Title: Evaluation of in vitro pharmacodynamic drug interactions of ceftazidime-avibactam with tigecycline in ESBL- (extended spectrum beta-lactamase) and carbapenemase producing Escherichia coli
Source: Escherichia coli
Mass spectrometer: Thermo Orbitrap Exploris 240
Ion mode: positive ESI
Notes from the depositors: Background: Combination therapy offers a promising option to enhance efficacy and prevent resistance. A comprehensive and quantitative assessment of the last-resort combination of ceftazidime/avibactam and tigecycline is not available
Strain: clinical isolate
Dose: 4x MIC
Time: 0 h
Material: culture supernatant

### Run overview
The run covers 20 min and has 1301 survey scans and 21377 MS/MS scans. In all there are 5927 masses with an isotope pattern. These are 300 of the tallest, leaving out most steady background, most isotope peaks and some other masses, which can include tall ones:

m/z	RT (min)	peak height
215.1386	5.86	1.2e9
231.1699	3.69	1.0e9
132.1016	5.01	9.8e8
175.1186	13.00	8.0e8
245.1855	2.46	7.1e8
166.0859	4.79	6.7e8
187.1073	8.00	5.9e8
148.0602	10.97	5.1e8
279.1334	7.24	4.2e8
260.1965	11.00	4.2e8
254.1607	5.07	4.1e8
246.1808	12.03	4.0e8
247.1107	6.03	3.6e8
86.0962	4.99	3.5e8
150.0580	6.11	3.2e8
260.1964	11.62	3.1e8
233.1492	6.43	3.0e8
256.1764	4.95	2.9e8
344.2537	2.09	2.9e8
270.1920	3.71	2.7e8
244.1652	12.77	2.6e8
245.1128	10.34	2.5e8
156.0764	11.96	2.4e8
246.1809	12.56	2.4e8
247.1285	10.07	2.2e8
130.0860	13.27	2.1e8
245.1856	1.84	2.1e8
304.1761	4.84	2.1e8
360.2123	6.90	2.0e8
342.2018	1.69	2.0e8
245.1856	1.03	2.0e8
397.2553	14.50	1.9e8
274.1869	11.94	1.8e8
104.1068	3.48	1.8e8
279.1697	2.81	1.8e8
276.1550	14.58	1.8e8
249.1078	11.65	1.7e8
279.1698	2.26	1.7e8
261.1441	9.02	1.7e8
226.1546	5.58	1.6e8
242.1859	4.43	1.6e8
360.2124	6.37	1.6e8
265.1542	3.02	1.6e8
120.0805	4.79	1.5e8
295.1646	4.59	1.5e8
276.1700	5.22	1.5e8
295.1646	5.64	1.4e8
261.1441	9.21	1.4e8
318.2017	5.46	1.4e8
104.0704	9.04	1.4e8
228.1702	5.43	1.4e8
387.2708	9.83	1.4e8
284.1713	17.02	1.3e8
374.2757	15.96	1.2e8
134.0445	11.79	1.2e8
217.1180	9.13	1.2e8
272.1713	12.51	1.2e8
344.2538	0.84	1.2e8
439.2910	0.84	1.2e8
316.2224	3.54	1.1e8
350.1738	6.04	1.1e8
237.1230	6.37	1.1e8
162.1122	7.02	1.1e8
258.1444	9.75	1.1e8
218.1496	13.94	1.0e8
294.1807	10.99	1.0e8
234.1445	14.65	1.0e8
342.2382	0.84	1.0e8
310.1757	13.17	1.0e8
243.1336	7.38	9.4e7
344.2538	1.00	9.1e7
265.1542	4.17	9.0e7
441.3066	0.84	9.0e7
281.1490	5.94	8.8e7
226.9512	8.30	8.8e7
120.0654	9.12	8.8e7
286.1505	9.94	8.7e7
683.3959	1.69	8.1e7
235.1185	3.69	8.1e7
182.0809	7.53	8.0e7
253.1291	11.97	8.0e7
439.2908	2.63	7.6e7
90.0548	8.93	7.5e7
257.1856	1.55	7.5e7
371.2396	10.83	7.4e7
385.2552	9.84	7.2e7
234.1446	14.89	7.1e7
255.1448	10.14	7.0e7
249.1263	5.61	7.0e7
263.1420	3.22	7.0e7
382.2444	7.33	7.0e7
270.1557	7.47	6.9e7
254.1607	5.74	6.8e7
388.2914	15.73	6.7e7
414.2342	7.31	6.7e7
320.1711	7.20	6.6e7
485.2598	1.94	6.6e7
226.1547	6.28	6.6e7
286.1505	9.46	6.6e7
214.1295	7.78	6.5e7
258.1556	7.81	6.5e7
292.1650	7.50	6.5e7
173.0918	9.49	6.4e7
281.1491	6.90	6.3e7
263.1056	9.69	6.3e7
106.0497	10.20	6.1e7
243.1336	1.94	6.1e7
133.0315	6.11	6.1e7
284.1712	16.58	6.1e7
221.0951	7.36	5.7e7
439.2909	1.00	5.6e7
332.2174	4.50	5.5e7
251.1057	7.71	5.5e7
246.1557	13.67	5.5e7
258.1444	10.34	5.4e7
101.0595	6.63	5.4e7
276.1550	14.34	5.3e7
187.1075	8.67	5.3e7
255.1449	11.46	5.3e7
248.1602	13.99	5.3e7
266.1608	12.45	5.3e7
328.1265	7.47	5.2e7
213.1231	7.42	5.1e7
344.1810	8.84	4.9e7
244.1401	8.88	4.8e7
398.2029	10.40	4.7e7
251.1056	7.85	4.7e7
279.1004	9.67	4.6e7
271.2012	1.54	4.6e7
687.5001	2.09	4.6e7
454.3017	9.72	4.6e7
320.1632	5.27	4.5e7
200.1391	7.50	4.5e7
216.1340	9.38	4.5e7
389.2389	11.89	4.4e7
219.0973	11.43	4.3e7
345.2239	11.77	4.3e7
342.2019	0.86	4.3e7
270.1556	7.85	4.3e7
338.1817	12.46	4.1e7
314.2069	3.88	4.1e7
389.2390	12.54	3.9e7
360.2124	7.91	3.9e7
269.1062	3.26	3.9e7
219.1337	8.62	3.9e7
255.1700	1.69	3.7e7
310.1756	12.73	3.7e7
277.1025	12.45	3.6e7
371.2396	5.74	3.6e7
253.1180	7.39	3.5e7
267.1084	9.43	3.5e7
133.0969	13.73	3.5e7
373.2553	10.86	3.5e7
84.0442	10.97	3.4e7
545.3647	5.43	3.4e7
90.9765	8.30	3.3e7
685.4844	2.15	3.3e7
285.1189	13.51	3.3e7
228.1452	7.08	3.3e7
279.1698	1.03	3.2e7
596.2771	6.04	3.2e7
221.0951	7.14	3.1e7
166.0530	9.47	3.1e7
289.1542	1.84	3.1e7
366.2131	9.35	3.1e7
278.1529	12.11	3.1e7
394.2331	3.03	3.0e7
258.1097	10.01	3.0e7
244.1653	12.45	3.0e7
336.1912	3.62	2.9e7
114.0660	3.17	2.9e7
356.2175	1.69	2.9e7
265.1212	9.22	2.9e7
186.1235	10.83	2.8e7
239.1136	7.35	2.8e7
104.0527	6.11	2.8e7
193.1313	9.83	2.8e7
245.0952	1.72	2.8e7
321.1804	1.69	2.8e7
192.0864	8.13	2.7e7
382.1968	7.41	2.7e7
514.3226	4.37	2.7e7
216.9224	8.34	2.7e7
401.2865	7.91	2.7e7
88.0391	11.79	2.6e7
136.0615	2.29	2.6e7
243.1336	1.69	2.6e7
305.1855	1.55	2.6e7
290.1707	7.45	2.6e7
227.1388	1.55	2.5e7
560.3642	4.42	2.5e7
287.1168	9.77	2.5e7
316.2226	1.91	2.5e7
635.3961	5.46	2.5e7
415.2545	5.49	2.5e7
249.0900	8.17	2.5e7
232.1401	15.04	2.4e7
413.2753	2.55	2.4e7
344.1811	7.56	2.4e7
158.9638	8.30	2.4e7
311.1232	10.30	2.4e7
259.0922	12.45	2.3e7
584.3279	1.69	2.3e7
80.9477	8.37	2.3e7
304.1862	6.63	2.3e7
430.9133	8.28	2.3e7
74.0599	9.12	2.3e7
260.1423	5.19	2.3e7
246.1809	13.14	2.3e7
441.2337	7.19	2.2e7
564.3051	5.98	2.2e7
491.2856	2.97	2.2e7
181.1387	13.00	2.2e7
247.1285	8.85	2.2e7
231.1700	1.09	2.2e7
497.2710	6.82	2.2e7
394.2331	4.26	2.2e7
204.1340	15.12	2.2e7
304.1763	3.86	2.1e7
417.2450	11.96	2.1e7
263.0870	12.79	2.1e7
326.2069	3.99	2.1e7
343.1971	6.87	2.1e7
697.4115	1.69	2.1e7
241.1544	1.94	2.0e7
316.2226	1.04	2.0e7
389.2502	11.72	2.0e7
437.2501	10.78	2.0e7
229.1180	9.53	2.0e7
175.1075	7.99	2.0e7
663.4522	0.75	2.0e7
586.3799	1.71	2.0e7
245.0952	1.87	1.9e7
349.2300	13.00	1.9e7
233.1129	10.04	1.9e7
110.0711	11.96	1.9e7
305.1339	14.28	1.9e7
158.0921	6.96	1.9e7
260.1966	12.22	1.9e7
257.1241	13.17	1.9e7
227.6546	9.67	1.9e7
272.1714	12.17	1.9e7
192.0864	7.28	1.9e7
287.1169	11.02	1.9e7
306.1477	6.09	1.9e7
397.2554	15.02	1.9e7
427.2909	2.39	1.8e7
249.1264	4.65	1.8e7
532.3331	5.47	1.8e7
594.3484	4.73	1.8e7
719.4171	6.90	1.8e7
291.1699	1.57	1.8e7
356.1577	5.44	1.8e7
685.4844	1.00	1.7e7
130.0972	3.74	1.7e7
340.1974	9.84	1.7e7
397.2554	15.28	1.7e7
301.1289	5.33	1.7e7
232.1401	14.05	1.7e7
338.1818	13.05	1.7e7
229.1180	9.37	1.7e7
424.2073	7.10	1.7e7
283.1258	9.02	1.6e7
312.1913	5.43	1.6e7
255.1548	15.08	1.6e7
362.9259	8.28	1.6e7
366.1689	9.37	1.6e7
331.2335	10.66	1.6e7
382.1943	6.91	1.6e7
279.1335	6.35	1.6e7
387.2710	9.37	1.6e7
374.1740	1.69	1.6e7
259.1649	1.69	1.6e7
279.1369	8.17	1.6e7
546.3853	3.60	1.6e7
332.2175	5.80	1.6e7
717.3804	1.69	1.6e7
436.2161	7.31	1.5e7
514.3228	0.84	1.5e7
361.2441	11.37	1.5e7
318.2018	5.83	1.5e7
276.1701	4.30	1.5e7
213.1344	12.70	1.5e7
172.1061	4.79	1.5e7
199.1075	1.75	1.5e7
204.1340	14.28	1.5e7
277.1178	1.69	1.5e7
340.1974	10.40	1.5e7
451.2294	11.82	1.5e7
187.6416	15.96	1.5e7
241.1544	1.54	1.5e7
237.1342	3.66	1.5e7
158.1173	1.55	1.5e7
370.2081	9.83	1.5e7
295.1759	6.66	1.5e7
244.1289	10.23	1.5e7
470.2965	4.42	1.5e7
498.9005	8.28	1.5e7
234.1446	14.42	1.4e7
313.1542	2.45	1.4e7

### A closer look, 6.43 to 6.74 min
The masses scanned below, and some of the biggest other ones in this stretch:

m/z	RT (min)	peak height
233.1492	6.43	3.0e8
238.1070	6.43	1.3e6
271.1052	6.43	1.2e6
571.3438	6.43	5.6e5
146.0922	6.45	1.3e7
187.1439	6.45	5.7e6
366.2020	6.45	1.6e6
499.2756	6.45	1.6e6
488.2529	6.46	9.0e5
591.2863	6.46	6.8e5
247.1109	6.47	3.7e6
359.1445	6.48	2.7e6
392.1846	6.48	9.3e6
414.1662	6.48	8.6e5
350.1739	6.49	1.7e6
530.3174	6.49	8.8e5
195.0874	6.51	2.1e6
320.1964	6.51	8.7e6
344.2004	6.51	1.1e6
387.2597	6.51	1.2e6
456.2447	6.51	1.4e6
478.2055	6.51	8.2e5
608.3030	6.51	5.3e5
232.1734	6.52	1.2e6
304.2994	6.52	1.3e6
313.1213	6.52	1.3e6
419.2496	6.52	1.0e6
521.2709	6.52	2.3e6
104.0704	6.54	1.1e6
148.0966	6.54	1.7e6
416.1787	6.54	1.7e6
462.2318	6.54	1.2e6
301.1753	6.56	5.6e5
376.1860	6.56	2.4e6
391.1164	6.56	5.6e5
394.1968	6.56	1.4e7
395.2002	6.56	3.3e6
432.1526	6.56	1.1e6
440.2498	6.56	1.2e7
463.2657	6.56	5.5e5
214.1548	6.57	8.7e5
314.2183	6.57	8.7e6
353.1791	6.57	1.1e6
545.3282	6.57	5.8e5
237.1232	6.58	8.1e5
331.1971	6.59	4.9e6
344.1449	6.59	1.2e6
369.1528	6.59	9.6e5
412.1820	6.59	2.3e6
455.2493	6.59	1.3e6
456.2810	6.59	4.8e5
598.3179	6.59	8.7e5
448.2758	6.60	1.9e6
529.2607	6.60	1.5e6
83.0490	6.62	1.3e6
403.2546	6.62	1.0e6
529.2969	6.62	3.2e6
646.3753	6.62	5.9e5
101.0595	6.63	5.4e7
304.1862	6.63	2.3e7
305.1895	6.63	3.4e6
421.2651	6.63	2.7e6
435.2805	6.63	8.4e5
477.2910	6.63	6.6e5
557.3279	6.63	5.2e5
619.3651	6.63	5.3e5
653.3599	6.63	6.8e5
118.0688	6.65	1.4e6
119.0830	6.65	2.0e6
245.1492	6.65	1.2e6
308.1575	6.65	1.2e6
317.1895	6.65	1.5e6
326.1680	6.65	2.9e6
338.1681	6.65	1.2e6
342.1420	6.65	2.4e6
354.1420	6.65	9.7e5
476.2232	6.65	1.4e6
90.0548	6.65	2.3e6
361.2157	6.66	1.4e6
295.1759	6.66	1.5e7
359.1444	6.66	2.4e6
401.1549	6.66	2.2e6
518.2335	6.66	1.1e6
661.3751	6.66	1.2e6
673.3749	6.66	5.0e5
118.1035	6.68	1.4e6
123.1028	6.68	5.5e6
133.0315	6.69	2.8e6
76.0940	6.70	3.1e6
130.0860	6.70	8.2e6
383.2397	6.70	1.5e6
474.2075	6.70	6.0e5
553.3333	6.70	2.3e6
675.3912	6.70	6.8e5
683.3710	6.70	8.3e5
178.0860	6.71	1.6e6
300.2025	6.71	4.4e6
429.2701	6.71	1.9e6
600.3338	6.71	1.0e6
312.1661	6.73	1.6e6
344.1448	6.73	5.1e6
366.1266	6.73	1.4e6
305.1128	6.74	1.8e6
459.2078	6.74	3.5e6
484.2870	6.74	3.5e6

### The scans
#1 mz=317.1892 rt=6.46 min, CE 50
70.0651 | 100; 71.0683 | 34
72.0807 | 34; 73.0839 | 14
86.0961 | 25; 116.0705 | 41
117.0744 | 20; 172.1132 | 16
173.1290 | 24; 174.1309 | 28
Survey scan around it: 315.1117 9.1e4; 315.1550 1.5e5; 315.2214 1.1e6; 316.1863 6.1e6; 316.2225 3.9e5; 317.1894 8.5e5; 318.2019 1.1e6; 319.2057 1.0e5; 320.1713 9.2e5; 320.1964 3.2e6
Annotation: C14H26N3O5+; most likely C14H25N3O5 as [M+H]+. No structure assigned. The selected precursor is its M+1 isotope peak.

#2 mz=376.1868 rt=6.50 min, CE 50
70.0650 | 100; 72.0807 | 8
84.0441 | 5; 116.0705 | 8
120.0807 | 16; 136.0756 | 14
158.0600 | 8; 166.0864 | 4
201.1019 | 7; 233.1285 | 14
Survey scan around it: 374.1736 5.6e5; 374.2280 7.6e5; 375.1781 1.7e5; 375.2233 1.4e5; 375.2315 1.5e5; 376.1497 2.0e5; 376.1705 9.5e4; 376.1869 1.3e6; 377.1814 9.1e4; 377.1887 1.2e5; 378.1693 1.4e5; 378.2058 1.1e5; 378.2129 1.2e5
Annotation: [M+H]+ of C19H25N3O5; a weak lead is Pro-Tyr-Pro, O=C(NC(Cc1ccc(O)cc1)C(=O)N1CCCC1C(=O)O)C1CCCN1 or something close to it.
Candidates for C19H25N3O5 [M+H]+, with the chance of each: 24% Pro-Tyr-Pro, O=C(NC(Cc1ccc(O)cc1)C(=O)N1CCCC1C(=O)O)C1CCCN1; 76% none of these
Peaks: 70.0650 C4H8N+; 72.0807 C4H10N+; 84.0441 C4H6NO+; 116.0705 C5H10NO2+; 120.0807 C8H10N+; 136.0756 C8H10NO+; 158.0600 C10H8NO+; 166.0864 C9H12NO2+; 201.1019 C12H13N2O+ loss of C7H13NO4; 233.1285 C13H17N2O2+ loss of C6H9NO3

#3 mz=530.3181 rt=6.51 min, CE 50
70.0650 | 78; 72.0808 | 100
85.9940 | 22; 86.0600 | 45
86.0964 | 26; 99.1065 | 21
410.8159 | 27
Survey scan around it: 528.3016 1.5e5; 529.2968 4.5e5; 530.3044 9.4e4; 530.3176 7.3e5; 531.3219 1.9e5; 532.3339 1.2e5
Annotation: By mass alone: 86.0964 C5H12N+, 86.0600 C4H8NO+, 72.0808 C4H10N+, 70.0650 C4H8N+.

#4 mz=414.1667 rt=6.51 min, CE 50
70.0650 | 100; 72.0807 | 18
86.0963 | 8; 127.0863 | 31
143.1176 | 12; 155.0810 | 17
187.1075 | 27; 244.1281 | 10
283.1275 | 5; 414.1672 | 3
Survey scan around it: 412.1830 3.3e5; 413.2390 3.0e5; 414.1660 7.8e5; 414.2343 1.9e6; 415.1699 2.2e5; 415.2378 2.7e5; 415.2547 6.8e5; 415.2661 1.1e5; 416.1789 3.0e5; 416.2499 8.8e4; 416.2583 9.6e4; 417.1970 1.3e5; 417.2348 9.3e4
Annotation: [M+Na]+ of C16H29N3O6S; a weak lead is Glu-Leu-Met, CSCCC(NC(=O)C(CC(C)C)NC(=O)C(N)CCC(=O)O)C(=O)O or something close to it. This ion alone may not settle the call. The spectrum may be mixed.
Peaks: 70.0650 C4H8N+; 72.0807 C4H10N+; 86.0963 C5H12N+; 127.0863 C6H11N2O+; 143.1176 C7H15N2O+; 155.0810 C7H11N2O2+; 187.1075 C8H15N2O3+; 244.1281 C10H18N3O4+ loss of C6H11NaO2S; 414.1672 C16H29N3NaO6S+ precursor

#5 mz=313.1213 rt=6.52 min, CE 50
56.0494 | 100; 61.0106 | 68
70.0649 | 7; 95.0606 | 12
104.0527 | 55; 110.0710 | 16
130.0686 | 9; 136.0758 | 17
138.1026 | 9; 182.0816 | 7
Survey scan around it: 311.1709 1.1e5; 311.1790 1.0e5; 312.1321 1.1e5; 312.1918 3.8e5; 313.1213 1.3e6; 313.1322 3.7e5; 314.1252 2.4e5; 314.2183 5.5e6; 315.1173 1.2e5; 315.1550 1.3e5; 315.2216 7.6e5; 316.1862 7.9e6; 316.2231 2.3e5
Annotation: Likely Methionyl-tyrosine, CSCCC(N)C(=O)NC(Cc1ccc(O)cc1)C(=O)O or a close isomer (C14H20N2O4S, [M+H]+).
Peaks: 56.0494 C3H6N+; 61.0106 C2H5S+; 70.0649 C4H8N+; 95.0606 C5H7N2+; 104.0527 C4H10NS+; 130.0686 C6H12NS+ loss of C8H9NO4; 136.0758 C8H10NO+ loss of C6H11NO3S; 182.0816 C9H12NO3+ loss of C5H9NOS

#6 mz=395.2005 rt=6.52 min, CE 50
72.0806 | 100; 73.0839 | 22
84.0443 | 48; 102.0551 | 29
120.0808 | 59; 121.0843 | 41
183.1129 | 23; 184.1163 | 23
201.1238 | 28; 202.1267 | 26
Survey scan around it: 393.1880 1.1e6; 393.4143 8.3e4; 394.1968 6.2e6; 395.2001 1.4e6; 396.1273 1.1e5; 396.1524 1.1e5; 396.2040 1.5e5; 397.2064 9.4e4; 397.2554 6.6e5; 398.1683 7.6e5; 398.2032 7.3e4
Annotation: Likely Glu-Val-Phe, CC(C)C(NC(=O)C(N)CCC(=O)O)C(=O)NC(Cc1ccccc1)C(=O)O or a close isomer (C19H27N3O6, [M+H]+). The selected precursor is its M+1 isotope peak.

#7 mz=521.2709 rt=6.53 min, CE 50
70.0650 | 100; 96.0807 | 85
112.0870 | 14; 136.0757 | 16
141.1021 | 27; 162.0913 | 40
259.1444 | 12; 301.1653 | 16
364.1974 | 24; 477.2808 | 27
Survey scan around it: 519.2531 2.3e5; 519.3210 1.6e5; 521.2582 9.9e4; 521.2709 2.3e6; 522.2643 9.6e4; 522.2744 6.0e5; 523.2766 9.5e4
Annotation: Losses from the precursor: CO2 to 477.2808. By mass alone: 141.1021 C7H13N2O+, 136.0757 C8H10NO+, 112.0870 C5H10N3+, 96.0807 C6H10N+, 70.0650 C4H8N+. Ranked ion formulas (unconfirmed): C24H37N6O7+ 0.43.

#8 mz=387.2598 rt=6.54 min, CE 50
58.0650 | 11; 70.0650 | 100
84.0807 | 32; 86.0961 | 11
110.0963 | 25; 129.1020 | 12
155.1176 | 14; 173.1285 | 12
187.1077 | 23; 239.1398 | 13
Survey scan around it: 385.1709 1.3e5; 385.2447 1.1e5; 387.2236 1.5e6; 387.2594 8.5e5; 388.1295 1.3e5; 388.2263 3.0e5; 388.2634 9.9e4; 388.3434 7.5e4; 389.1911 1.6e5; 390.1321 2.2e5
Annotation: Tentative composition C18H35N4O5+. The spectrum may be mixed.
Peaks: 58.0650 C3H8N+; 70.0650 C4H8N+; 84.0807 C5H10N+; 86.0961 C5H12N+; 110.0963 C7H12N+; 129.1020 C6H13N2O+; 155.1176 C8H15N2O+; 173.1285 C8H17N2O2+; 187.1077 C8H15N2O3+

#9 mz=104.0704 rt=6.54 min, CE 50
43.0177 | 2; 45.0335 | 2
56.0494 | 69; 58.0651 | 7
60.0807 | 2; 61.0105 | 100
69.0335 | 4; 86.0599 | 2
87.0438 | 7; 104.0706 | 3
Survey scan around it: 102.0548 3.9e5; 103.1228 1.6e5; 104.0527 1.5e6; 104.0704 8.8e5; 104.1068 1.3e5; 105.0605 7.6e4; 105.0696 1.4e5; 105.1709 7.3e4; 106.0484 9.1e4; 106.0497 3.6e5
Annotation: C4H10NO2+; most likely C4H9NO2 as [M+H]+. No structure assigned. Much of the strong signal is not assigned to this ion. The spectrum may be mixed.

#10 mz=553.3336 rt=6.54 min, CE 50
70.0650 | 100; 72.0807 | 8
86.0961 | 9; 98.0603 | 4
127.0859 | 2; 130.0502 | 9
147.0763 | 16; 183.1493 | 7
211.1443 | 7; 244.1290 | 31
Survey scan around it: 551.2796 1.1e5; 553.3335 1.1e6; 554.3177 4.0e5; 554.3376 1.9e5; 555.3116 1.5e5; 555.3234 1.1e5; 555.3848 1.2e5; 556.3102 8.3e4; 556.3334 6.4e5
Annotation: [M+H]+ of C26H44N6O7; a weak lead is CC(C)CC(N)C(=O)N1CCCC1C(=O)NC(C(=O)N1CCCC1C(=O)NC(CCC(N)=O)C(=O)O)C(C)C or something close to it.
Peaks: 70.0650 C4H8N+; 72.0807 C4H10N+; 86.0961 C5H12N+; 130.0502 C5H8NO3+; 147.0763 C5H11N2O3+; 183.1493 C10H19N2O+; 211.1443 C11H19N2O2+; 244.1290 C10H18N3O4+

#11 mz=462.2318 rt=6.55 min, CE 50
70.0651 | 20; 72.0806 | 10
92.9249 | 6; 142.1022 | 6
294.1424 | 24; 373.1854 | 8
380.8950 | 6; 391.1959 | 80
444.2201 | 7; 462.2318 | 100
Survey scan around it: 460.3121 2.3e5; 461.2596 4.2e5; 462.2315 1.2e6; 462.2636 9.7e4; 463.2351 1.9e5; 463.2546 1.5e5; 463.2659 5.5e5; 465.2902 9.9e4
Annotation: C20H33N5NaO6+; most likely C20H33N5O6 as [M+Na]+. No structure assigned.
Peaks: 70.0651 C4H8N+; 72.0806 C4H10N+; 294.1424 C12H21N3NaO4+ loss of C8H12N2O2; 444.2201 C20H31N5NaO5+ loss of H2O; 462.2318 C20H33N5NaO6+ precursor

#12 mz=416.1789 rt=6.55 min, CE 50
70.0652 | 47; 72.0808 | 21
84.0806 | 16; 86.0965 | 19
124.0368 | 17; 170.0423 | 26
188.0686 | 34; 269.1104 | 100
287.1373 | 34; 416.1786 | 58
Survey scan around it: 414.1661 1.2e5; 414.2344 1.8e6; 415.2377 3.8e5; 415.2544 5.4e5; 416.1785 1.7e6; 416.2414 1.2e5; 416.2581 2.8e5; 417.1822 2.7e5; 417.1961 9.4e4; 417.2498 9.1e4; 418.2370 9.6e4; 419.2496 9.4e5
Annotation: Likely Glu-Val-Phe, CC(C)C(NC(=O)C(N)CCC(=O)O)C(=O)NC(Cc1ccccc1)C(=O)O or a close isomer (C19H27N3O6, [M+Na]+).
Peaks: 70.0652 C4H8N+; 72.0808 C4H10N+; 84.0806 C5H10N+; 86.0965 C5H12N+; 124.0368 C4H7NNaO2+; 170.0423 C5H9NNaO4+; 188.0686 C9H11NNaO2+; 269.1104 C10H18N2NaO5+ loss of C9H9NO; 416.1786 C19H27N3NaO6+ precursor

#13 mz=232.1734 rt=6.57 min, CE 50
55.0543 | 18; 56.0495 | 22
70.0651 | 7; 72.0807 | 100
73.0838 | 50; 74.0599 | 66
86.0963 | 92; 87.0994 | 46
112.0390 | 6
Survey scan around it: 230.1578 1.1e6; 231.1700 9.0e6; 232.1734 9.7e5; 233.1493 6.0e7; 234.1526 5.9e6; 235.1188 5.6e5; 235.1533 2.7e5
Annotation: [M+H]+ of C11H22N2O3; a weak lead is ValylIsoleucine, CCC(C)C(NC(=O)C(N)C(C)C)C(=O)O or something close to it. Likely class: Carboxylic acids and derivatives. The selected precursor is its M+1 isotope peak.

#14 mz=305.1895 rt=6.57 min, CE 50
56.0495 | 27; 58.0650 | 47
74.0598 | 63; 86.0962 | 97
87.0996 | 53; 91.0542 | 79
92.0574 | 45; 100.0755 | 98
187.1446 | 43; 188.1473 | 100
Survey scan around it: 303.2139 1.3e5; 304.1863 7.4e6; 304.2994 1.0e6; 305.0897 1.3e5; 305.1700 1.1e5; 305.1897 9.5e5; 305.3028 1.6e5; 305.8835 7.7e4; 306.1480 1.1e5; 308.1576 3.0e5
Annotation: The ion is C13H26N3O5+. The selected precursor is its M+1 isotope peak.

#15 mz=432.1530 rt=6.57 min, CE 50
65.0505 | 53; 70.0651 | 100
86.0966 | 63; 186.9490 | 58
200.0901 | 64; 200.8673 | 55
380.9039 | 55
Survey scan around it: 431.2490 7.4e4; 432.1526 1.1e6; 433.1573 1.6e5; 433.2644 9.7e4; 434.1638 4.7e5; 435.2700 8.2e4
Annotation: Elutes with scan 12, and together they fit one molecule, C19H27N3O6, as [M+Na]+ there and [M+K]+ here. So this ion is probably C19H27KN3O6+.

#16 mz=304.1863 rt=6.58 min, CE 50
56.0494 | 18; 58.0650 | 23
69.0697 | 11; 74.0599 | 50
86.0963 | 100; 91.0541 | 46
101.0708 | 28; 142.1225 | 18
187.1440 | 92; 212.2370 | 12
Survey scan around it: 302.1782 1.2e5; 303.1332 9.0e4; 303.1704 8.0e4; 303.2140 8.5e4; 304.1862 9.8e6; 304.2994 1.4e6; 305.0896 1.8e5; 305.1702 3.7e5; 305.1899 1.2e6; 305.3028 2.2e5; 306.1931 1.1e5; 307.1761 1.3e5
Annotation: [M+H]+ of C13H25N3O5; a weak lead is Thr-Ile-Ala, CCC(C)C(NC(=O)C(N)C(C)O)C(=O)NC(C)C(=O)O or something close to it.
Peaks: 56.0494 C3H6N+; 58.0650 C3H8N+; 69.0697 C5H9+; 74.0599 C3H8NO+; 86.0963 C5H12N+; 91.0541 C7H7+; 101.0708 C4H9N2O+; 142.1225 C8H16NO+ loss of C5H10N2O4; 187.1440 C9H19N2O2+ loss of C4H7NO3

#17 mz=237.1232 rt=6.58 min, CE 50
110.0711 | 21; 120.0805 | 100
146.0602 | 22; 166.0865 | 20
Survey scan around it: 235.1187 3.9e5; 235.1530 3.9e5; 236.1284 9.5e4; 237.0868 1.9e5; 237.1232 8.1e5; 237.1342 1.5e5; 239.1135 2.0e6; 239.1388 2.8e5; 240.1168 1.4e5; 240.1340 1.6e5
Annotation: Tentative composition C12H17N2O3+.
Peaks: 120.0805 C8H10N+ loss of C4H7NO3; 146.0602 C9H8NO+ loss of C3H9NO2; 166.0865 C9H12NO2+ loss of C3H5NO

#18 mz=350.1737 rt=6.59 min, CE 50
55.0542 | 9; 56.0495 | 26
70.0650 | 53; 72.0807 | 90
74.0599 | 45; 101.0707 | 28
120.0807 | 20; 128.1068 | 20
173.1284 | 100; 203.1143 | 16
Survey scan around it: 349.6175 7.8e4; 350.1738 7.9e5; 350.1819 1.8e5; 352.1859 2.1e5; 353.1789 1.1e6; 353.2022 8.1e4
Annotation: [M+H]+ of C14H27N3O5S; a weak lead is Thr-Val-Met, CSCCC(NC(=O)C(NC(=O)C(N)C(C)O)C(C)C)C(=O)O or something close to it.
Peaks: 55.0542 C4H7+; 56.0495 C3H6N+; 70.0650 C4H8N+; 72.0807 C4H10N+; 74.0599 C3H8NO+; 101.0707 C4H9N2O+; 120.0807 C8H10N+; 128.1068 C7H14NO+; 173.1284 C8H17N2O2+ loss of C6H11NO3S

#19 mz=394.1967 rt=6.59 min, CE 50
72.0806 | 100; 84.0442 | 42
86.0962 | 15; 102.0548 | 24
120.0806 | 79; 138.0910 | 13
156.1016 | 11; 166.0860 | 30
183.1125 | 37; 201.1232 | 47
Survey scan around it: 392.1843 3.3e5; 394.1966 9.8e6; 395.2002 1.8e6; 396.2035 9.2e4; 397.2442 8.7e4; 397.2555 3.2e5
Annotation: Elutes with scan 12, and together they fit one molecule, C19H27N3O6, as [M+Na]+ there and [M+H]+ here. [M+H]+ of Glu-Val-Phe (C19H27N3O6); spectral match. CC(C)C(NC(=O)C(N)CCC(=O)O)C(=O)NC(Cc1ccccc1)C(=O)O.
Peaks: 72.0806 C4H10N+ valine immonium; 84.0442 C4H6NO+; 86.0962 C5H12N+; 102.0548 C4H8NO2+ (piece *C(N)CCC(=O)O); 120.0806 C8H10N+ phenylalanine immonium; 138.0910 C8H12NO+; 156.1016 C8H14NO2+; 166.0860 C9H12NO2+ (piece *NC(Cc1ccccc1)C(=O)O); 183.1125 C9H15N2O2+; 201.1232 C9H17N2O3+ (piece *C(NC(=O)C(N)CCC(=O)O)C(C)C)

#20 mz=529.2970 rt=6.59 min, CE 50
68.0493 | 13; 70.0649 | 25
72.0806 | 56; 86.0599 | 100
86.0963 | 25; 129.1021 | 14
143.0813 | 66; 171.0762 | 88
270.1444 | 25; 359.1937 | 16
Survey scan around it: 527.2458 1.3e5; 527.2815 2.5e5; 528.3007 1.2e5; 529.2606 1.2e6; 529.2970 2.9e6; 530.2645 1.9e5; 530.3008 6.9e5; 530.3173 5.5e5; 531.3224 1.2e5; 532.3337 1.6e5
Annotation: C23H41N6O8+; most likely C23H40N6O8 as [M+H]+. No structure assigned.
Peaks: 68.0493 C4H6N+; 70.0649 C4H8N+; 72.0806 C4H10N+; 86.0599 C4H8NO+; 86.0963 C5H12N+; 129.1021 C6H13N2O+; 143.0813 C6H11N2O2+; 171.0762 C7H11N2O3+; 270.1444 C12H20N3O4+; 359.1937 C17H29NO7+•

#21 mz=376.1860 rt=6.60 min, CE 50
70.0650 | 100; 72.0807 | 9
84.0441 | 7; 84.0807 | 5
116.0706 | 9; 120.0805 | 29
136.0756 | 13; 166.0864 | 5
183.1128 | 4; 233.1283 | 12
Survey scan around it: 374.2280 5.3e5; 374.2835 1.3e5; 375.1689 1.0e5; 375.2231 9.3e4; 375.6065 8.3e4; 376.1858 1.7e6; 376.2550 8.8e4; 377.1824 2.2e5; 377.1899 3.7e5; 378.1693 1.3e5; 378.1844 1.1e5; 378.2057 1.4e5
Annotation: [M+H]+ of C19H25N3O5; a weak lead is Pro-Tyr-Pro, O=C(NC(Cc1ccc(O)cc1)C(=O)N1CCCC1C(=O)O)C1CCCN1 or something close to it.
Candidates for C19H25N3O5 [M+H]+, with the chance of each: 24% Pro-Tyr-Pro, O=C(NC(Cc1ccc(O)cc1)C(=O)N1CCCC1C(=O)O)C1CCCN1; 76% none of these
Peaks: 70.0650 C4H8N+; 72.0807 C4H10N+; 84.0441 C4H6NO+; 84.0807 C5H10N+; 116.0706 C5H10NO2+; 120.0805 C8H10N+; 136.0756 C8H10NO+; 166.0864 C9H12NO2+; 183.1128 C9H15N2O2+ loss of C10H11NO3; 233.1283 C13H17N2O2+ loss of C6H9NO3

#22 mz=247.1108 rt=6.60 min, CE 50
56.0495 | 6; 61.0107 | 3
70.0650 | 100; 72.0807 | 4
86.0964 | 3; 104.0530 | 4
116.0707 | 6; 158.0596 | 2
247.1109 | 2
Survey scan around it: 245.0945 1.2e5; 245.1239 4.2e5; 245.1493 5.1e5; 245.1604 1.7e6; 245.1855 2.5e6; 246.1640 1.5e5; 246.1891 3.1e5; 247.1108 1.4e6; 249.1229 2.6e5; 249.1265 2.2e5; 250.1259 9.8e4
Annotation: Likely Methionylproline, CSCCC(N)C(=O)N1CCCC1C(=O)O or a close isomer (C10H18N2O3S, [M+H]+). Likely class: Carboxylic acids and derivatives.
Peaks: 56.0495 C3H6N+ loss of C7H13NO3S; 70.0650 C4H8N+ loss of C6H11NO3S; 72.0807 C4H10N+ loss of C6H9NO3S; 104.0530 C4H10NS+ loss of C6H9NO3; 116.0707 C5H10NO2+ loss of C5H9NOS; 247.1109 C10H19N2O3S+ precursor

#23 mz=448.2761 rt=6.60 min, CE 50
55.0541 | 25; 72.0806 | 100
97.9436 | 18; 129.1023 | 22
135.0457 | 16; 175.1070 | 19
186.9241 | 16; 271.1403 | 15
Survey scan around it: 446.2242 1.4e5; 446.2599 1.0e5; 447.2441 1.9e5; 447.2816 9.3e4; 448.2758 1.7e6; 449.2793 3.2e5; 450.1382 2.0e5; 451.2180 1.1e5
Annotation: Tentative composition C19H38N5O7+. This scan alone may not settle the call.
Peaks: 55.0541 C4H7+; 72.0806 C4H10N+; 129.1023 C6H13N2O+; 175.1070 C7H15N2O3+; 271.1403 C11H19N4O4+ loss of C8H19NO3

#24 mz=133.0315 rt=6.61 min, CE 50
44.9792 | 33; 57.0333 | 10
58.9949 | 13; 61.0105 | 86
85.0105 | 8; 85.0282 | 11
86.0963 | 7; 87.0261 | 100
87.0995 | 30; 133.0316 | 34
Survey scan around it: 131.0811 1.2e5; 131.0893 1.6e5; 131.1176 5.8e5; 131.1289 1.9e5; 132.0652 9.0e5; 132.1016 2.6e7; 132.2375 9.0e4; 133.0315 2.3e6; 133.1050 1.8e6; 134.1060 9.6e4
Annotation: C5H9O2S+; most likely C5H8O2S as [M+H]+. No structure assigned.
Candidates for C5H8O2S [M+H]+, with the chance of each: 19% 3-methylsulfanyloxolan-2-one, CSC1CCOC1=O; 81% none of these
Peaks: 44.9792 CHS+ loss of C4H8O2; 57.0333 C3H5O+ loss of C2H4OS; 58.9949 C2H3S+ loss of C3H6O2; 61.0105 C2H5S+ loss of C3H4O2; 85.0105 C4H5S+ loss of CH4O2; 85.0282 C4H5O2+ loss of CH4S; 87.0261 C4H7S+ loss of CH2O2; 133.0316 C5H9O2S+ precursor

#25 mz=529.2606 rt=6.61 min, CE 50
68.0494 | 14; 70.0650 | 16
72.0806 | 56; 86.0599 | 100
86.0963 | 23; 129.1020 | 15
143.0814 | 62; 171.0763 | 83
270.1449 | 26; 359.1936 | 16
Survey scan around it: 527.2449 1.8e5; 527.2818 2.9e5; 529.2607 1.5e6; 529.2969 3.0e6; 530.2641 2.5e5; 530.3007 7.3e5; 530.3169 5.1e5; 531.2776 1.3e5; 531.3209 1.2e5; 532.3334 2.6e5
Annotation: C22H37N6O9+; most likely C22H36N6O9 as [M+H]+. No structure assigned. The spectrum may be mixed.
Peaks: 68.0494 C4H6N+; 70.0650 C4H8N+; 72.0806 C4H10N+; 86.0599 C4H8NO+; 86.0963 C5H12N+; 129.1020 C6H13N2O+; 143.0814 C6H11N2O2+; 171.0763 C7H11N2O3+; 270.1449 C12H20N3O4+; 359.1936 C17H29NO7+•

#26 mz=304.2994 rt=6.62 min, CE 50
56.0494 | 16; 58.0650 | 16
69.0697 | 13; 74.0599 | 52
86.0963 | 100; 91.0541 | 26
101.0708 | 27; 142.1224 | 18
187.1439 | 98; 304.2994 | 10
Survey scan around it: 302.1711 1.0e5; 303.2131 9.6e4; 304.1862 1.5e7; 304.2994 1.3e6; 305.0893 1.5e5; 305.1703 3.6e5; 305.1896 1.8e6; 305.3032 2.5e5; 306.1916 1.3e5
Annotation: Likely Benzododecinium, CCCCCCCCCCCC[N+](C)(C)Cc1ccccc1 or a close isomer (C21H38N, [M]+). Much of the strong signal is not assigned to this ion. The spectrum may be mixed.

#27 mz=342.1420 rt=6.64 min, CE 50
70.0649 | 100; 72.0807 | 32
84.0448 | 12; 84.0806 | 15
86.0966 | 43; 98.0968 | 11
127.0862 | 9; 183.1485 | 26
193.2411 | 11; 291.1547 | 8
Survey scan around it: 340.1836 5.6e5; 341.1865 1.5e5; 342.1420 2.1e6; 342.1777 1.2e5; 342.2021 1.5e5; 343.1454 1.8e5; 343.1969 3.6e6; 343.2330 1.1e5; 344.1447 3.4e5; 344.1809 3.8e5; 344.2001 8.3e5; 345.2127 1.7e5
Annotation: Appears at about the same time as scan 16, and together they fit one molecule, C13H25N3O5, as [M+H]+ there and [M+K]+ here. [M+K]+ of C13H25N3O5; a weak lead is Thr-Ile-Ala, CCC(C)C(NC(=O)C(N)C(C)O)C(=O)NC(C)C(=O)O or something close to it. This ion alone may not settle the call.
Peaks: 70.0649 C4H8N+; 72.0807 C4H10N+; 84.0448 C4H6NO+; 84.0806 C5H10N+; 86.0966 C5H12N+; 98.0968 C6H12N+; 127.0862 C6H11N2O+; 183.1485 C10H19N2O+ loss of C3H6KNO4

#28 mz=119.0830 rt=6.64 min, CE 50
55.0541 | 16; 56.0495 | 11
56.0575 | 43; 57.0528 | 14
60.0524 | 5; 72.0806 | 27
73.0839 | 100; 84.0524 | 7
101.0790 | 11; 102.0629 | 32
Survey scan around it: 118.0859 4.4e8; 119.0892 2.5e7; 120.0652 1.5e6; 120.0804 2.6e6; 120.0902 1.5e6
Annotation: By mass alone: 72.0806 C4H10N+, 56.0495 C3H6N+, 55.0541 C4H7+. The spectrum may be mixed.

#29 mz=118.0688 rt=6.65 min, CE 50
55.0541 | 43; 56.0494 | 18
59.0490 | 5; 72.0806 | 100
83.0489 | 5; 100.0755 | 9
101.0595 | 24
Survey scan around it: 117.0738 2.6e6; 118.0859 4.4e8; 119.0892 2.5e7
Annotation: Tentative composition C5H12NS+. The spectrum may be mixed.
Peaks: 55.0541 C4H7+ loss of CH5NS; 56.0494 C3H6N+ loss of C2H6S; 72.0806 C4H10N+ loss of CH2S

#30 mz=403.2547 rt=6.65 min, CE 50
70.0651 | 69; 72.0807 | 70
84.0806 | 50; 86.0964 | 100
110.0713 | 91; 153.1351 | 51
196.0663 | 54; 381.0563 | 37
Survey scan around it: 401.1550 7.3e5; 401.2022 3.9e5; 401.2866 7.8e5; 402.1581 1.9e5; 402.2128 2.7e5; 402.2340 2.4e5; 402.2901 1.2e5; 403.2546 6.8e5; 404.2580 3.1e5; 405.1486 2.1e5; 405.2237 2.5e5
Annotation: Tentative composition C18H35N4O6+. The call may need more than this one scan.
Peaks: 70.0651 C4H8N+; 72.0807 C4H10N+; 84.0806 C5H10N+; 86.0964 C5H12N+; 110.0713 C5H8N3+

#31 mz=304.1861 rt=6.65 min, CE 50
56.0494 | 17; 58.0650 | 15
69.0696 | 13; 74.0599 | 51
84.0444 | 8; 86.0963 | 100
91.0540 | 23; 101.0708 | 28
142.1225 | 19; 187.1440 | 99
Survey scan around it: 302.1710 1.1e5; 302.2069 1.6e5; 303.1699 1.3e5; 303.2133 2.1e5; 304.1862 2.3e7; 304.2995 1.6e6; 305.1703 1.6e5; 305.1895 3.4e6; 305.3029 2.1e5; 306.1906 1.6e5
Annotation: [M+H]+ of C13H25N3O5; a weak lead is Thr-Ile-Ala, CCC(C)C(NC(=O)C(N)C(C)O)C(=O)NC(C)C(=O)O or something close to it.
Peaks: 56.0494 C3H6N+; 58.0650 C3H8N+; 69.0696 C5H9+; 74.0599 C3H8NO+; 84.0444 C4H6NO+; 86.0963 C5H12N+; 91.0540 C7H7+; 101.0708 C4H9N2O+; 142.1225 C8H16NO+ loss of C5H10N2O4; 187.1440 C9H19N2O2+ loss of C4H7NO3

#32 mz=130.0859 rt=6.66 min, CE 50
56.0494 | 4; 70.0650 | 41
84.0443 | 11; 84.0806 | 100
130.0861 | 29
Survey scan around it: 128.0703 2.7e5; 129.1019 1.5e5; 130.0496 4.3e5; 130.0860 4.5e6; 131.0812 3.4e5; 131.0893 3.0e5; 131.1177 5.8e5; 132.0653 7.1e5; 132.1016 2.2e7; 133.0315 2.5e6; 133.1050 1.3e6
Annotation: Tentatively Pipecolic acid, O=C(O)C1CCCCN1 (C6H11NO2, [M+H]+).
Candidates for C6H11NO2 [M+H]+, with the chance of each: 68% Pipecolic acid, O=C(O)C1CCCCN1; 32% none of these
Peaks: 70.0650 C4H8N+ loss of C2H4O2; 84.0443 C4H6NO+ loss of C2H6O; 84.0806 C5H10N+ loss of CH2O2; 130.0861 C6H12NO2+ precursor

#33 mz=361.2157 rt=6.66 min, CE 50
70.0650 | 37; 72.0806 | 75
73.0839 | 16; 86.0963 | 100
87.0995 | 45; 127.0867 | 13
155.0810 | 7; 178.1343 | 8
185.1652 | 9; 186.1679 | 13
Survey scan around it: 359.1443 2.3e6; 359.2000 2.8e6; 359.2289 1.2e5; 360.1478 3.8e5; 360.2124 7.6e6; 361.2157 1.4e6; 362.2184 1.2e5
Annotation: C16H30N3O6+; most likely C16H29N3O6 as [M+H]+. No structure assigned. The selected precursor is its M+1 isotope peak.

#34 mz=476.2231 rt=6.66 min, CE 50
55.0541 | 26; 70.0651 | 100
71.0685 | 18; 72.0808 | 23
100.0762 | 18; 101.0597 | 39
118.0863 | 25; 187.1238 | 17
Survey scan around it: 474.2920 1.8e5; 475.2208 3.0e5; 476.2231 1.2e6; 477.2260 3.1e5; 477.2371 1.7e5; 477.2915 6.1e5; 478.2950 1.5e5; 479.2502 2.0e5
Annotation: By mass alone: 118.0863 C5H12NO2+, 101.0597 C5H9O2+, 72.0808 C4H10N+, 70.0651 C4H8N+, 55.0541 C4H7+.

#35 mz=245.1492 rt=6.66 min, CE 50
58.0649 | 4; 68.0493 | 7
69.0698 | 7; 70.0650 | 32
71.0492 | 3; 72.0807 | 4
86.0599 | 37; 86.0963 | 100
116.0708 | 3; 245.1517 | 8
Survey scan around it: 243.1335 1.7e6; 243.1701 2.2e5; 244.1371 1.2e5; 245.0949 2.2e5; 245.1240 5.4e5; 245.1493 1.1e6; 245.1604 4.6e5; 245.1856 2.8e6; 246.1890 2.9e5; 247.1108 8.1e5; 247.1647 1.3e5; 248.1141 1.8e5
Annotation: C11H21N2O4+; most likely C11H20N2O4 as [M+H]+. No structure assigned. The spectrum may be mixed.
Peaks: 58.0649 C3H8N+ loss of C8H13NO4; 68.0493 C4H6N+ loss of C7H15NO4; 69.0698 C5H9+ loss of C6H12N2O4; 70.0650 C4H8N+ loss of C7H13NO4; 86.0599 C4H8NO+ loss of C7H13NO3; 86.0963 C5H12N+ loss of C6H9NO4; 245.1517 C11H21N2O4+ precursor

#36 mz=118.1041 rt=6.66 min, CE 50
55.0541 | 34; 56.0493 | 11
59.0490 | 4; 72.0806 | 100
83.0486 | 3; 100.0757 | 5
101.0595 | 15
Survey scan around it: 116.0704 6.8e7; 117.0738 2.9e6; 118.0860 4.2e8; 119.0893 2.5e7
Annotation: Unknown. The spectrum may be mixed.

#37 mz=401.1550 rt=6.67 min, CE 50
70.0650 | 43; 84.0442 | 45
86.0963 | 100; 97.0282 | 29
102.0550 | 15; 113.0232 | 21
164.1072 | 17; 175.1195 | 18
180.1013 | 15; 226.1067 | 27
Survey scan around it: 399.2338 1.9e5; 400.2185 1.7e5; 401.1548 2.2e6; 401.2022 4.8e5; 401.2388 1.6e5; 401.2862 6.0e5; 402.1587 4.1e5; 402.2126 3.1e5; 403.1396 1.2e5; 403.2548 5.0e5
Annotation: Tentative composition C17H25N2O9+.
Peaks: 70.0650 C4H8N+; 84.0442 C4H6NO+; 86.0963 C5H12N+; 97.0282 C5H5O2+; 102.0550 C4H8NO2+; 113.0232 C5H5O3+; 164.1072 C10H14NO+; 180.1013 C10H14NO2+; 226.1067 C11H16NO4+ loss of C6H9NO5

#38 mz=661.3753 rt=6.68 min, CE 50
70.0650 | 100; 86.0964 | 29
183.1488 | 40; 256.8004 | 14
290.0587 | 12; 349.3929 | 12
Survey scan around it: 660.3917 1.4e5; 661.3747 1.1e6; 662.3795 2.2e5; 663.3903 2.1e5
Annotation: By mass alone: 86.0964 C5H12N+, 70.0650 C4H8N+.

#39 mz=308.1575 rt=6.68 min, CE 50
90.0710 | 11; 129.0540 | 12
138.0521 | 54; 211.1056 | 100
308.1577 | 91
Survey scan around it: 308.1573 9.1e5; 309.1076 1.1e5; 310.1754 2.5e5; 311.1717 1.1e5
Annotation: C13H23N3NaO4+; most likely C13H23N3O4 as [M+Na]+. No structure assigned.
Candidates for C13H23N3O4 [M+Na]+, with the chance of each: 17% CC(C)CC(N)C(=O)NCC(=O)N1CCCC1C(=O)O; 7% Gly-Leu-Pro, CC(C)CC(NC(=O)CN)C(=O)N1CCCC1C(=O)O; 4% Gly-Ile-Pro, CCC(C)C(NC(=O)CN)C(=O)N1CCCC1C(=O)O; 3% Val-Ala-Pro, CC(NC(=O)C(N)C(C)C)C(=O)N1CCCC1C(=O)O; 69% none of these
Peaks: 129.0540 C6H9O3+ loss of C7H14N3NaO; 138.0521 C5H9NNaO2+ loss of C8H14N2O2; 211.1056 C8H16N2NaO3+ loss of C5H7NO; 308.1577 C13H23N3NaO4+ precursor

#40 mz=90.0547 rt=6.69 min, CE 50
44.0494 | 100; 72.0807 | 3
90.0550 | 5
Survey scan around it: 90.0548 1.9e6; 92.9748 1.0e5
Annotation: Tentatively Alanine, CC(N)C(=O)O (C3H7NO2, [M+H]+). Likely class: Carboxylic acids and derivatives.
Candidates for C3H7NO2 [M+H]+, with the chance of each: 51% Alanine, CC(N)C(=O)O; 13% Sarcosine, CNCC(=O)O; 36% none of these
Peaks: 44.0494 C2H6N+ loss of CH2O2; 90.0550 C3H8NO2+ precursor

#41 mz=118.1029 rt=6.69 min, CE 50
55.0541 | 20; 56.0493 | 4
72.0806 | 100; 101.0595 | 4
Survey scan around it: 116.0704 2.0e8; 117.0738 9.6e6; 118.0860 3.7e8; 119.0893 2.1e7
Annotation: No confident match or formula. The spectrum may be mixed.

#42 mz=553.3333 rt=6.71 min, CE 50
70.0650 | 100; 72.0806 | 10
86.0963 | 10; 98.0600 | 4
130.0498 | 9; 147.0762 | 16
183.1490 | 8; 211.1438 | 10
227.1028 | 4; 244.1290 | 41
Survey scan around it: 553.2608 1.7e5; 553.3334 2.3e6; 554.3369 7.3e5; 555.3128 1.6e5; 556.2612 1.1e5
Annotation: [M+H]+ of C26H44N6O7; a weak lead is CC(C)CC(N)C(=O)N1CCCC1C(=O)NC(C(=O)N1CCCC1C(=O)NC(CCC(N)=O)C(=O)O)C(C)C or something close to it.
Peaks: 70.0650 C4H8N+; 72.0806 C4H10N+; 86.0963 C5H12N+; 130.0498 C5H8NO3+; 147.0762 C5H11N2O3+; 183.1490 C10H19N2O+; 211.1438 C11H19N2O2+; 244.1290 C10H18N3O4+

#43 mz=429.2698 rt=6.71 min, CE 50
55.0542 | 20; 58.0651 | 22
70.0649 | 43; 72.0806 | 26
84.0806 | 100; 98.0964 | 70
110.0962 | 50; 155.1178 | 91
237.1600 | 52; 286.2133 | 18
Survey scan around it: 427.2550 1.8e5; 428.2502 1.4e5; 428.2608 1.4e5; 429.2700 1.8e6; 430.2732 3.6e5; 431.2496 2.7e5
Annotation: [2M+H]+ of C10H18N2O3; a weak lead is H-Pro-Val-OH, CC(C)C(NC(=O)C1CCCN1)C(=O)O or something close to it. This ion alone may not settle the call.
Peaks: 55.0542 C4H7+; 58.0651 C3H8N+; 70.0649 C4H8N+; 72.0806 C4H10N+; 84.0806 C5H10N+; 98.0964 C6H12N+; 110.0962 C7H12N+; 155.1178 C8H15N2O+; 237.1600 C13H21N2O2+ loss of C7H16N2O4

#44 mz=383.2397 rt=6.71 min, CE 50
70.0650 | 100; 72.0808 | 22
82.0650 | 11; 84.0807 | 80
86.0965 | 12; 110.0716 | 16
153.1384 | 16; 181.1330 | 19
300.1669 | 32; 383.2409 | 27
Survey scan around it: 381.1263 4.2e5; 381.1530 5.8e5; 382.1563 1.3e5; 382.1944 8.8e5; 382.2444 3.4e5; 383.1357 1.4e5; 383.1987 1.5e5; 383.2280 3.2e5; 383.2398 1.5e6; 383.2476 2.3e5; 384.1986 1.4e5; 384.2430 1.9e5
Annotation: C17H31N6O4+; most likely C17H30N6O4 as [M+H]+. No structure assigned.
Peaks: 70.0650 C4H8N+; 72.0808 C4H10N+; 82.0650 C5H8N+; 84.0807 C5H10N+; 86.0965 C5H12N+; 110.0716 C5H8N3+; 153.1384 C9H17N2+; 181.1330 C10H17N2O+; 300.1669 C12H22N5O4+ loss of C5H9N; 383.2409 C17H31N6O4+ precursor

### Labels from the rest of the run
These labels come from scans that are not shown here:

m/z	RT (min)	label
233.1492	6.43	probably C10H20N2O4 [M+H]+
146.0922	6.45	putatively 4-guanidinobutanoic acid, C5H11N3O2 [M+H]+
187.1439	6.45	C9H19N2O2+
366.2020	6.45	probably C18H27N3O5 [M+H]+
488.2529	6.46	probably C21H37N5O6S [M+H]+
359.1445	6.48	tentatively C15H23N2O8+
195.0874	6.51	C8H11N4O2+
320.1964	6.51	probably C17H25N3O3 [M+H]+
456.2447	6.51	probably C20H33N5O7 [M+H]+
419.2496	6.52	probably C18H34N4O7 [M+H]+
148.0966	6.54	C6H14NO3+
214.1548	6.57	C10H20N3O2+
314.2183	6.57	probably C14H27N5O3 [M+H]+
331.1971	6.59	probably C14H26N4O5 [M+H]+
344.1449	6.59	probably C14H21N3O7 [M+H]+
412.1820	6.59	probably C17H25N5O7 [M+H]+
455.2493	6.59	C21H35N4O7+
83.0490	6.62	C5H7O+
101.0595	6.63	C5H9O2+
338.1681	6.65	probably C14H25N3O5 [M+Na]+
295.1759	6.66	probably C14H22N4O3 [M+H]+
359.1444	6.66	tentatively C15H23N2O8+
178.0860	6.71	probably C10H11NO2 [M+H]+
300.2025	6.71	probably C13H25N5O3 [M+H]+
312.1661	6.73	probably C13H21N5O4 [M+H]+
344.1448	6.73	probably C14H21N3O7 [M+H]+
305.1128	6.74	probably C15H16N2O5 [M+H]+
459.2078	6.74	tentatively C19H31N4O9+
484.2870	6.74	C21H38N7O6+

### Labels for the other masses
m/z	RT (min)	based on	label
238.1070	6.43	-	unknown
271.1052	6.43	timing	probably [M+K]+ of the molecule that gives 233.1492 (C10H20N2O4)
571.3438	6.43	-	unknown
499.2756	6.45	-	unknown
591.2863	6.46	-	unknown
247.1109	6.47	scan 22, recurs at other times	likely Methionylproline or an isomer, C10H18N2O3S [M+H]+ (perhaps background, or a peak's tail)
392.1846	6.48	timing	probably [M+H]+ of the molecule that gives 414.1662 (tentatively Glu-Leu-Met or an isomer)
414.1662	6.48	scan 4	tentatively Glu-Leu-Met or an isomer, C16H29N3O6S [M+Na]+ (the spectrum may be mixed)
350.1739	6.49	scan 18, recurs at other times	tentatively Thr-Val-Met or an isomer, C14H27N3O5S [M+H]+ (perhaps background, or a peak's tail)
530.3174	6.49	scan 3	unknown
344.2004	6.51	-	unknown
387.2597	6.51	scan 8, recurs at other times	tentatively C18H35N4O5+ (the spectrum may be mixed) (perhaps background, or a peak's tail)
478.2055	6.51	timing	probably [M+K]+ of the molecule that gives 462.2318 (C20H33N5O6)
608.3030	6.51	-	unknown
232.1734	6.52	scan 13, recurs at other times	perhaps an isotope peak of C11H23N2O3+ (perhaps background, or a peak's tail)
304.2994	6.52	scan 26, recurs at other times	likely Benzododecinium or an isomer, C21H38N [M]+ (the spectrum may be mixed), usually a lab contaminant (perhaps background, or a peak's tail)
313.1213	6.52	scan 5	likely Methionyl-tyrosine or an isomer, C14H20N2O4S [M+H]+
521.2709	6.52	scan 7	unknown
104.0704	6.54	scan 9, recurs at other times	probably C4H9NO2 [M+H]+ (the spectrum may be mixed) (perhaps background, or a peak's tail)
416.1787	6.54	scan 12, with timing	probably [M+Na]+ of the molecule that gives 394.1968 (putatively Glu-Val-Phe)
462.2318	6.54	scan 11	probably C20H33N5O6 [M+Na]+
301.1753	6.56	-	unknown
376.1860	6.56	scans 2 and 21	tentatively Pro-Tyr-Pro or an isomer, C19H25N3O5 [M+H]+
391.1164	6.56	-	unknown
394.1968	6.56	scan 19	putatively Glu-Val-Phe, C19H27N3O6 [M+H]+
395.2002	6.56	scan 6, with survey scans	probably an isotope peak of 394.1968
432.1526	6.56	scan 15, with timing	probably [M+K]+ of the molecule that gives 394.1968 (putatively Glu-Val-Phe)
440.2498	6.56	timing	probably [M+H]+ of the molecule that gives 462.2318 (C20H33N5O6)
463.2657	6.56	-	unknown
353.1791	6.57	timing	probably [M+Na]+ of the molecule that gives 331.1971 (C14H26N4O5)
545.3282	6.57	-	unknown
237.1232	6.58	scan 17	tentatively C12H17N2O3+
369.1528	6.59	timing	probably [M+K]+ of the molecule that gives 331.1971 (C14H26N4O5)
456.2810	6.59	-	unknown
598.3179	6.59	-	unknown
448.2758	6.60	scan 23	tentatively C19H38N5O7+
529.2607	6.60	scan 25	probably C22H36N6O9 [M+H]+ (the spectrum may be mixed)
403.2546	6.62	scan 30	tentatively C18H35N4O6+
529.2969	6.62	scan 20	probably C23H40N6O8 [M+H]+
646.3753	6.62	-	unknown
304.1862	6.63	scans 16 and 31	tentatively Thr-Ile-Ala or an isomer, C13H25N3O5 [M+H]+
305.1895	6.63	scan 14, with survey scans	probably an isotope peak of 304.1862
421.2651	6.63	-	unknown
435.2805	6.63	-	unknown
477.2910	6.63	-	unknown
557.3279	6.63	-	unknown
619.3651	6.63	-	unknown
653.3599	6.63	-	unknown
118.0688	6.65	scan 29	tentatively C5H12NS+ (the spectrum may be mixed)
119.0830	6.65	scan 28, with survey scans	probably an isotope peak of 118.0860
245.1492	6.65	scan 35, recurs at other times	probably C11H20N2O4 [M+H]+ (the spectrum may be mixed) (perhaps background, or a peak's tail)
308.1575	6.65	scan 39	probably C13H23N3O4 [M+Na]+
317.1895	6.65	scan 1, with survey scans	probably an isotope peak of 316.1862
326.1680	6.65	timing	probably [M+Na]+ of the molecule that gives 304.1862 (tentatively Thr-Ile-Ala or an isomer)
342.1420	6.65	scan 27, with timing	probably [M+K]+ of the molecule that gives 304.1862 (tentatively Thr-Ile-Ala or an isomer)
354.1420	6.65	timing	probably [M+K]+ of the molecule that gives 338.1681 (C14H25N3O5)
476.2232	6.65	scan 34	unknown
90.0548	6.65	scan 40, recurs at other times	tentatively Alanine, C3H7NO2 [M+H]+ (perhaps background, or a peak's tail)
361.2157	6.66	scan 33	perhaps an isotope peak of C16H30N3O6+
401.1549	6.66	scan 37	tentatively C17H25N2O9+
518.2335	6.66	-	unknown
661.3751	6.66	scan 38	unknown
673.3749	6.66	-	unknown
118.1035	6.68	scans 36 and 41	unknown
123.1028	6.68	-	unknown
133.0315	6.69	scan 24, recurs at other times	probably C5H8O2S [M+H]+ (perhaps background, or a peak's tail)
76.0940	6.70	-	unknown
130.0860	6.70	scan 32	tentatively Pipecolic acid, C6H11NO2 [M+H]+
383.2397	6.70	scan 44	probably C17H30N6O4 [M+H]+
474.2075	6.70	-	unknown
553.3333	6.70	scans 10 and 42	tentatively CC(C)CC(N)C(=O)N1CCCC1C(=O)NC(C(=O)N1CCCC1C(=O)NC(CCC(N)=O)C(=O)O)C(C)C or an isomer, C26H44N6O7 [M+H]+
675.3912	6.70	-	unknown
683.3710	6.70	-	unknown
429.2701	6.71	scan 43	tentatively H-Pro-Val-OH or an isomer, C10H18N2O3 [2M+H]+
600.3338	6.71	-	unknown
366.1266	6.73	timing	probably [M+Na]+ of the molecule that gives 344.1448 (C14H21N3O7)

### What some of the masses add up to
- At 6.43 min, 2 masses probably come from one molecule, C10H20N2O4: 233.1492 [M+H]+ and 271.1052 [M+K]+.
- At 6.48 min, 2 masses probably come from one molecule, tentatively Glu-Leu-Met or an isomer (C16H29N3O6S): 414.1662 [M+Na]+ and 392.1846 [M+H]+.
- At 6.54 min, 3 masses probably come from one molecule, C20H33N5O6: 462.2318 [M+Na]+, 440.2498 [M+H]+ and 478.2055 [M+K]+.
- At 6.56 min, 3 masses probably come from one molecule, putatively Glu-Val-Phe (C19H27N3O6): 394.1968 [M+H]+, 416.1787 [M+Na]+ and 432.1526 [M+K]+.
- At 6.59 min, 3 masses probably come from one molecule, C14H26N4O5: 331.1971 [M+H]+, 353.1791 [M+Na]+ and 369.1528 [M+K]+.
- At 6.63 min, 3 masses probably come from one molecule, tentatively Thr-Ile-Ala or an isomer (C13H25N3O5): 304.1862 [M+H]+, 326.1680 [M+Na]+ and 342.1420 [M+K]+.
- At 6.65 min, 2 masses probably come from one molecule, C14H25N3O5: 338.1681 [M+Na]+ and 354.1420 [M+K]+.
- At 6.73 min, 2 masses probably come from one molecule, C14H21N3O7: 344.1448 [M+H]+ and 366.1266 [M+Na]+.